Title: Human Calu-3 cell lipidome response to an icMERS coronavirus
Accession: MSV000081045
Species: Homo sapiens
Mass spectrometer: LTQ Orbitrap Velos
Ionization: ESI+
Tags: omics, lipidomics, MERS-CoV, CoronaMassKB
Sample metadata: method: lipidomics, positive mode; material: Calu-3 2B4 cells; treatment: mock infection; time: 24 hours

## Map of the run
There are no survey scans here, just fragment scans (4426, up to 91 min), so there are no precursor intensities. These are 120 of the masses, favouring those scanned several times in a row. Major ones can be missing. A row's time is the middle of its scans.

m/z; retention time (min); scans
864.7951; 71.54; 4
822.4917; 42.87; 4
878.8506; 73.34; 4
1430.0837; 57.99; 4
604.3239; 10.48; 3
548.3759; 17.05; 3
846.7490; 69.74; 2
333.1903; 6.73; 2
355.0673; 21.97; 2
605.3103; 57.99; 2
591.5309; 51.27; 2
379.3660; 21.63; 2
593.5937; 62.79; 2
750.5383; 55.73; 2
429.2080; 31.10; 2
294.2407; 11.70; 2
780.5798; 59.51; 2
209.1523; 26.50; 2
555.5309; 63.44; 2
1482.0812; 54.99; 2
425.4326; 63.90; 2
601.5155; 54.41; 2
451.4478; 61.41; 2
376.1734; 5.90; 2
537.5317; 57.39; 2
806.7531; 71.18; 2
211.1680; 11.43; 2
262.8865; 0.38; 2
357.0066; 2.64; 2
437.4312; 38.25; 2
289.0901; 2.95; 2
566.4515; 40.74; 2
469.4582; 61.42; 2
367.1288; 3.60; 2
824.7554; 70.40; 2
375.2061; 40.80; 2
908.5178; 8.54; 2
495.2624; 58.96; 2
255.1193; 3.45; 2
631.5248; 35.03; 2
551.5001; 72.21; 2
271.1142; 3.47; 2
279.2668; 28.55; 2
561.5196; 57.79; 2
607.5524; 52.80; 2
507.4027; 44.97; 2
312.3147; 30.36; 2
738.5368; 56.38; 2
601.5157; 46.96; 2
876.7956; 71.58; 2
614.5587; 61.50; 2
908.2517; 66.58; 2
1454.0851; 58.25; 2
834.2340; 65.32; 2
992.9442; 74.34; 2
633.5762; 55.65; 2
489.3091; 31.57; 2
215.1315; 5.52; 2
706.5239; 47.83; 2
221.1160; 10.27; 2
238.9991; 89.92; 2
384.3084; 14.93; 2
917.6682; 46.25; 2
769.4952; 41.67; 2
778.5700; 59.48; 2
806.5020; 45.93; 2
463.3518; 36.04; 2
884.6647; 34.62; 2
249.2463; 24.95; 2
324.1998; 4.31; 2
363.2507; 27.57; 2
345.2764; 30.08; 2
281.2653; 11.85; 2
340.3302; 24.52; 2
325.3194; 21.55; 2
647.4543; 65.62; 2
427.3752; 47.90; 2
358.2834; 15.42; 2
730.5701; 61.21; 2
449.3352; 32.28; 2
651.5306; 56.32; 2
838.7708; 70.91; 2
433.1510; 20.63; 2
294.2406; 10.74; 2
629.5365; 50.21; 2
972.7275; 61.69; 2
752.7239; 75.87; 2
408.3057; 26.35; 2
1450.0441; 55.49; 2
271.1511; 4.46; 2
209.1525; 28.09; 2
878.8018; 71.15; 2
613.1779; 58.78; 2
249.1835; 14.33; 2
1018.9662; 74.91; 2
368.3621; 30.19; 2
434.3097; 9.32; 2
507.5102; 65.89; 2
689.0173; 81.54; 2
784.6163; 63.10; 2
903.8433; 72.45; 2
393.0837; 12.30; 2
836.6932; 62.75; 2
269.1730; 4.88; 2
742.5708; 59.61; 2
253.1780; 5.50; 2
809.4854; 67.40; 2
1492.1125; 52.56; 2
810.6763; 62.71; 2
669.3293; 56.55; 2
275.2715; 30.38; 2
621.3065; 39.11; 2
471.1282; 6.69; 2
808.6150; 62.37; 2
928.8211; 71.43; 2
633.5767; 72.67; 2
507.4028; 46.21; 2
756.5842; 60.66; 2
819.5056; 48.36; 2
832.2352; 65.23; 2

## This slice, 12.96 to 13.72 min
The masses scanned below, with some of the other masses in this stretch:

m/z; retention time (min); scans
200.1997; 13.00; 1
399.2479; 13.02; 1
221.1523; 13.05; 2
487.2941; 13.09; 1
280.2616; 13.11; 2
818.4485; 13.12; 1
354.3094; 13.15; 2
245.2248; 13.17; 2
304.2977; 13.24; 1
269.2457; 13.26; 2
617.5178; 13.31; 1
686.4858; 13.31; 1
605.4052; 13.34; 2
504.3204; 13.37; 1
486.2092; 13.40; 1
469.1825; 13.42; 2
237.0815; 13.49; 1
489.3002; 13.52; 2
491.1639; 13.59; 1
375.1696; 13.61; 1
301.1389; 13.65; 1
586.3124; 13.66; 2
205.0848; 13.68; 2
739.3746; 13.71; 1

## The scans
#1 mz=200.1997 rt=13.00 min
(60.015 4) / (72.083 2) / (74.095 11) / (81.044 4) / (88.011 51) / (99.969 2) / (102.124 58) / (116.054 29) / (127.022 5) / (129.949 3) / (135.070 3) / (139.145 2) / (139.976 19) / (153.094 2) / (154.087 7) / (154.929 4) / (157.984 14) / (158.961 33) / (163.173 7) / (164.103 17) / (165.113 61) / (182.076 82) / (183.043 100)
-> Best ion formula, uncertain: C12H26NO+. Some main peaks are unassigned, so the spectrum may be mixed.

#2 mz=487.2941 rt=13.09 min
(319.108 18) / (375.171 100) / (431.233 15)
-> [M+H]+ of C29H43O4P; best candidate, uncertain: CC(C)(C)c1cc2c(c(C(C)(C)C)c1)OP(=O)(O)Oc1c(cc(C(C)(C)C)cc1C(C)(C)C)C2. Likely class: Organic phosphoric acids and derivatives.
Possible structures for C29H43O4P [M+H]+ (probability):
CC(C)(C)c1cc2c(c(C(C)(C)C)c1)OP(=O)(O)Oc1c(cc(C(C)(C)C)cc1C(C)(C)C)C2, p=0.54
CC(C)(C)c1ccc2c(C(C)(C)C)c1Cc1c(C(C)(C)C)ccc(c1C(C)(C)C)OP(=O)(O)O2, p=0.04
COP1(=O)Oc2c(cc(C(C)(C)C)cc2C(C)(C)C)-c2cc(C(C)(C)C)cc(C(C)(C)C)c2O1, p=0.04
CC(C)(C)c1cc2c(c(C(C)(C)C)c1)Cc1c(cc(C(C)(C)C)cc1C(C)(C)C)OP(=O)(O)O2, p=0.04
not listed, p=0.34
Peak formulas, by exact mass:
319.108 C17H20O4P+ loss of C12H24
375.171 C21H28O4P+ loss of C8H16
431.233 C25H36O4P+ loss of C4H8

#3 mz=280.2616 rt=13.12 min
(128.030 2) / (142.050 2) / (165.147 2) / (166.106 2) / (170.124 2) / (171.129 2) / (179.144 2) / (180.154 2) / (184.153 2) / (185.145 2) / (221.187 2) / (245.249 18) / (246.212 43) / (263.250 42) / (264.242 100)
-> Ion formula C18H34NO+; adduct and structure open. A better scan would help confirm this. Some main peaks are unassigned, so the spectrum may be mixed.

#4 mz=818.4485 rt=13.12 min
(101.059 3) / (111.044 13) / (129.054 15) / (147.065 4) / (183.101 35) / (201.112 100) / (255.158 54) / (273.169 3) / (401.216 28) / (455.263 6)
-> [M+NH4]+ of C40H64O16; best candidate, uncertain: O=C1CCCCC(=O)OCCCCOC(=O)CCCCC(=O)OCCCCOC(=O)CCCCC(=O)OCCCCOC(=O)CCCCC(=O)OCCCCO1.
Possible structures for C40H64O16 [M+NH4]+ (probability):
O=C1CCCCC(=O)OCCCCOC(=O)CCCCC(=O)OCCCCOC(=O)CCCCC(=O)OCCCCOC(=O)CCCCC(=O)OCCCCO1, p=0.61
not listed, p=0.39
Peak formulas, by exact mass:
111.044 C6H7O2+
129.054 C6H9O3+
183.101 C10H15O3+
201.112 C10H17O4+
255.158 C14H23O4+
401.216 C20H33O8+
455.263 C24H39O8+

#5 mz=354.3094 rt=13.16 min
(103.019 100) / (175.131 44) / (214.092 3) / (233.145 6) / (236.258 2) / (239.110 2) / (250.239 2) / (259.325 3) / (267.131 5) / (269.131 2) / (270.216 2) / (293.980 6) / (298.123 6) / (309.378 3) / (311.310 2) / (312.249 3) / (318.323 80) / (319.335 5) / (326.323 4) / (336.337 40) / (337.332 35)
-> Likely siloxane background ion. A better scan would help confirm this.

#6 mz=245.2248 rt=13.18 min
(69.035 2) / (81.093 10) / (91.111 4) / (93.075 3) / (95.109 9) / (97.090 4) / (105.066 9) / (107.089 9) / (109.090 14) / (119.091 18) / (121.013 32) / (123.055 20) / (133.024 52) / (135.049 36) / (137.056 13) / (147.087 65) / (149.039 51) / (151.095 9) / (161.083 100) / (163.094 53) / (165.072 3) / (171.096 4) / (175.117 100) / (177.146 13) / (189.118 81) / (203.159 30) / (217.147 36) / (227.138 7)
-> Ion formula C18H29+; adduct and structure open. A better scan would help confirm this. Some main peaks are unassigned, so the spectrum may be mixed.

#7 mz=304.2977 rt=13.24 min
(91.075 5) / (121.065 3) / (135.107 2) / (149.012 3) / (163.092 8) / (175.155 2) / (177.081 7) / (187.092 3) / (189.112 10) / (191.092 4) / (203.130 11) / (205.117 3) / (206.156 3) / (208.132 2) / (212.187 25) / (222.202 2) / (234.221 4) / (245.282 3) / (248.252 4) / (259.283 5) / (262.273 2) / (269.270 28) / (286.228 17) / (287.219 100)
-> Best ion formula, uncertain: C21H38N+. Some main peaks are unassigned, so the spectrum may be mixed.

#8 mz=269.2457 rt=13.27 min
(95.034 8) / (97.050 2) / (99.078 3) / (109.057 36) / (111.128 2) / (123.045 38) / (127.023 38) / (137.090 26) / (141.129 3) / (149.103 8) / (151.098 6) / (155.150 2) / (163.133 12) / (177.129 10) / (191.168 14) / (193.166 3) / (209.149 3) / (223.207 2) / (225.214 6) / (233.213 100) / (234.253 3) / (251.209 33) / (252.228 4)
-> Ion formula C17H33O2+; adduct and structure open. A better scan would help confirm this. Some main peaks are unassigned, so the spectrum may be mixed.

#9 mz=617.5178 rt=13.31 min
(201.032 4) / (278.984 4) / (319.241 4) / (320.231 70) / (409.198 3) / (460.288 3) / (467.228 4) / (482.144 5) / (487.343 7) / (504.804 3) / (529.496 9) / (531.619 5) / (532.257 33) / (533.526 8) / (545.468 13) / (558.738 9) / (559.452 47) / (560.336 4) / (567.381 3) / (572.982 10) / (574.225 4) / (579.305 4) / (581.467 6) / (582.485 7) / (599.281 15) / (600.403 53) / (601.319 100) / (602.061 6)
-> Best ion formula, uncertain: C36H70N2NaO4+. Another ion of the same compound would help confirm this. Some main peaks are unassigned, so the spectrum may be mixed.

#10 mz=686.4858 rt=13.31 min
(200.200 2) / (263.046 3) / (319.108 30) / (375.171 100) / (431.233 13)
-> Ranked ion formulas (unconfirmed): C41H69NO5P+, score 0.33.

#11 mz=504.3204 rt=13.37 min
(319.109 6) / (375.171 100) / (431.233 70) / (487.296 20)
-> Best ion formula, uncertain: C29H47NO4P+.
Possible structures for C29H43O4P [M+NH4]+ (probability):
CC(C)(C)c1cc2c(c(C(C)(C)C)c1)OP(=O)(O)Oc1c(cc(C(C)(C)C)cc1C(C)(C)C)C2, p=0.47
not listed, p=0.53
Peak formulas, by exact mass:
319.109 C17H20O4P+ loss of C12H27N
375.171 C21H28O4P+ loss of C8H19N
431.233 C25H36O4P+ loss of C4H11N
487.296 C29H44O4P+ loss of NH3

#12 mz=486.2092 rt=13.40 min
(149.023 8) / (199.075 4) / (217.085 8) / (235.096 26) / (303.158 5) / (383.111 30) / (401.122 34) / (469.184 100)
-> C26H32NO8+; most likely C26H28O8 as [M+NH4]+. No structure assigned.
Possible structures for C26H28O8 [M+NH4]+ (probability):
CC1(C)COC(=O)c2cccc(c2)C(=O)OCC(C)(C)COC(=O)c2cccc(c2)C(=O)OC1, p=0.17
CC1(C)COC(=O)c2ccc(cc2)C(=O)OCC(C)(C)COC(=O)c2ccc(cc2)C(=O)OC1, p=0.16
O=C1OCCCCCOC(=O)c2ccc(cc2)C(=O)OCCCCCOC(=O)c2ccc1cc2, p=0.15
CC1(C)COC(=O)c2ccccc2C(=O)OCC(C)(C)COC(=O)c2ccccc2C(=O)OC1, p=0.04
not listed, p=0.48
Peak formulas, by exact mass:
149.023 C8H5O3+
199.075 C13H11O2+
217.085 C13H13O3+
235.096 C13H15O4+
303.158 C18H23O4+ loss of C8H9NO4
383.111 C21H19O7+ loss of C5H13NO
401.122 C21H21O8+ loss of C5H11N
469.184 C26H29O8+ loss of NH3

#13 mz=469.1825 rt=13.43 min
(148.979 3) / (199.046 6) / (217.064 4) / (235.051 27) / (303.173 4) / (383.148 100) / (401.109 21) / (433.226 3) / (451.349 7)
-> Elutes with scan 12, and together they fit one molecule, C26H28O8, as [M+NH4]+ there and [M+H]+ here. So this ion is probably C26H29O8+.
Possible structures for C26H28O8 [M+H]+ (probability):
CC1(C)COC(=O)c2ccc(cc2)C(=O)OCC(C)(C)COC(=O)c2ccc(cc2)C(=O)OC1, p=0.17
CC1(C)COC(=O)c2cccc(c2)C(=O)OCC(C)(C)COC(=O)c2cccc(c2)C(=O)OC1, p=0.11
CC1(C)COC(=O)c2ccccc2C(=O)OCC(C)(C)COC(=O)c2ccccc2C(=O)OC1, p=0.07
O=C1OCCCCCOC(=O)c2ccc(cc2)C(=O)OCCCCCOC(=O)c2ccc1cc2, p=0.06
not listed, p=0.59
Peak formulas, by exact mass:
217.064 C16H9O+
303.173 C22H23O+ loss of C4H6O7
383.148 C22H23O6+ loss of C4H6O2

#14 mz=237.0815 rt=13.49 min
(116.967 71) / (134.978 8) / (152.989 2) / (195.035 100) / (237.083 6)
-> Likely inorganic or metal-containing ion.

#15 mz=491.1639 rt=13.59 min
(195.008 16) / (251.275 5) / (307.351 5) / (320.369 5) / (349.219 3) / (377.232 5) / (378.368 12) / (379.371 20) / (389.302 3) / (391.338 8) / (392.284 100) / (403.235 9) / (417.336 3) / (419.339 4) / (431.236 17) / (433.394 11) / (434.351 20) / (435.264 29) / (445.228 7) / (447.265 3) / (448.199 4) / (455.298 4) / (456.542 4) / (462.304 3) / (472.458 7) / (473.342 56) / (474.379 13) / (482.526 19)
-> Best ion formula, uncertain: C26H28NaO8+. Another ion of the same compound would help confirm this. Some main peaks are unassigned, so the spectrum may be mixed.

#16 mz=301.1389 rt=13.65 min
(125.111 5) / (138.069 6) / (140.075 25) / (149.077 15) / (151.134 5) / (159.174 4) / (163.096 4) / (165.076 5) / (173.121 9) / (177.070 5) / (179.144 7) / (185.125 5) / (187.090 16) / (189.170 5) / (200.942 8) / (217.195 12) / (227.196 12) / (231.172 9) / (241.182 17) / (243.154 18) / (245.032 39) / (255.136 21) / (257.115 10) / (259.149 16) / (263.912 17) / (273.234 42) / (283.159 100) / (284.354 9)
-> Best ion formula, uncertain: C16H22NaO4+. Some main peaks are unassigned, so the spectrum may be mixed.

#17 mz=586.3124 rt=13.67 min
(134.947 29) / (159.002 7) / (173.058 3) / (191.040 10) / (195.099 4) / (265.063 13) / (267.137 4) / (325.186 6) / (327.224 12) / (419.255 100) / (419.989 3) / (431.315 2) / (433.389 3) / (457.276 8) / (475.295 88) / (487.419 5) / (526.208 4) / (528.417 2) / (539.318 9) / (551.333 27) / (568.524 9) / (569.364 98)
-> Ion formula C36H44NO6+; adduct and structure open. A better scan would help confirm this.

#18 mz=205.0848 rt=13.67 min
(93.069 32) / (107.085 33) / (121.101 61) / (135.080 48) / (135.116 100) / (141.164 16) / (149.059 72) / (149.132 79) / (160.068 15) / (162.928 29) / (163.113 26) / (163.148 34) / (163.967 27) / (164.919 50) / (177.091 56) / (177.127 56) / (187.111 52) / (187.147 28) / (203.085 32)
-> Best ion formula, uncertain: C12H13O3+.

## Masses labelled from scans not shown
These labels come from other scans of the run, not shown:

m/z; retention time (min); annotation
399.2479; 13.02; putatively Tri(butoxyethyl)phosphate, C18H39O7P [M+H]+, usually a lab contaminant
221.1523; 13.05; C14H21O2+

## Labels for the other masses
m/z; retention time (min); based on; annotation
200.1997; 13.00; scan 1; tentatively C12H26NO+ (the spectrum may be mixed)
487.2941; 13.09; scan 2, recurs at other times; tentatively CC(C)(C)c1cc2c(c(C(C)(C)C)c1)OP(=O)(O)Oc1c(cc(C(C)(C)C)cc1C(C)(C)C)C2, C29H43O4P [M+H]+, usually a lab contaminant (perhaps background, or a peak's tail)
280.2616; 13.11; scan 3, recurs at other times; probably C18H34NO+ (the spectrum may be mixed) (perhaps background, or a peak's tail)
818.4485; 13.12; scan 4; tentatively O=C1CCCCC(=O)OCCCCOC(=O)CCCCC(=O)OCCCCOC(=O)CCCCC(=O)OCCCCOC(=O)CCCCC(=O)OCCCCO1, C40H64O16 [M+NH4]+, usually a lab contaminant
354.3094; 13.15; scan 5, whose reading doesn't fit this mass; unknown
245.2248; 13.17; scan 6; probably C18H29+ (the spectrum may be mixed)
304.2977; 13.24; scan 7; tentatively C21H38N+ (the spectrum may be mixed)
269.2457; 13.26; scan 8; probably C17H33O2+ (the spectrum may be mixed)
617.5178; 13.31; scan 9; tentatively C36H70N2NaO4+ (the spectrum may be mixed)
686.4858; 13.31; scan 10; unknown
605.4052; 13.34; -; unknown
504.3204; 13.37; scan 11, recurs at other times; tentatively C29H47NO4P+ (perhaps background, or a peak's tail)
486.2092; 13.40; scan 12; probably C26H28O8 [M+NH4]+
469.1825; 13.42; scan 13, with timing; probably [M+H]+ of the molecule that gives 486.2092 (C26H28O8)
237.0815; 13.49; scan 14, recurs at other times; probably an inorganic or metal-containing ion (perhaps background, or a peak's tail)
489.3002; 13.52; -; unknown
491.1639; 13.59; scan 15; tentatively C26H28NaO8+ (the spectrum may be mixed)
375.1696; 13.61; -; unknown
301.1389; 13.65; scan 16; tentatively C16H22NaO4+ (the spectrum may be mixed)
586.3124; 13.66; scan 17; probably C36H44NO6+
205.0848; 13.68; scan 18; tentatively C12H13O3+
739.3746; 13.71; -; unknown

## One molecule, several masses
- At 13.40 min, 2 masses probably come from one molecule, C26H28O8: 486.2092 [M+NH4]+ and 469.1825 [M+H]+.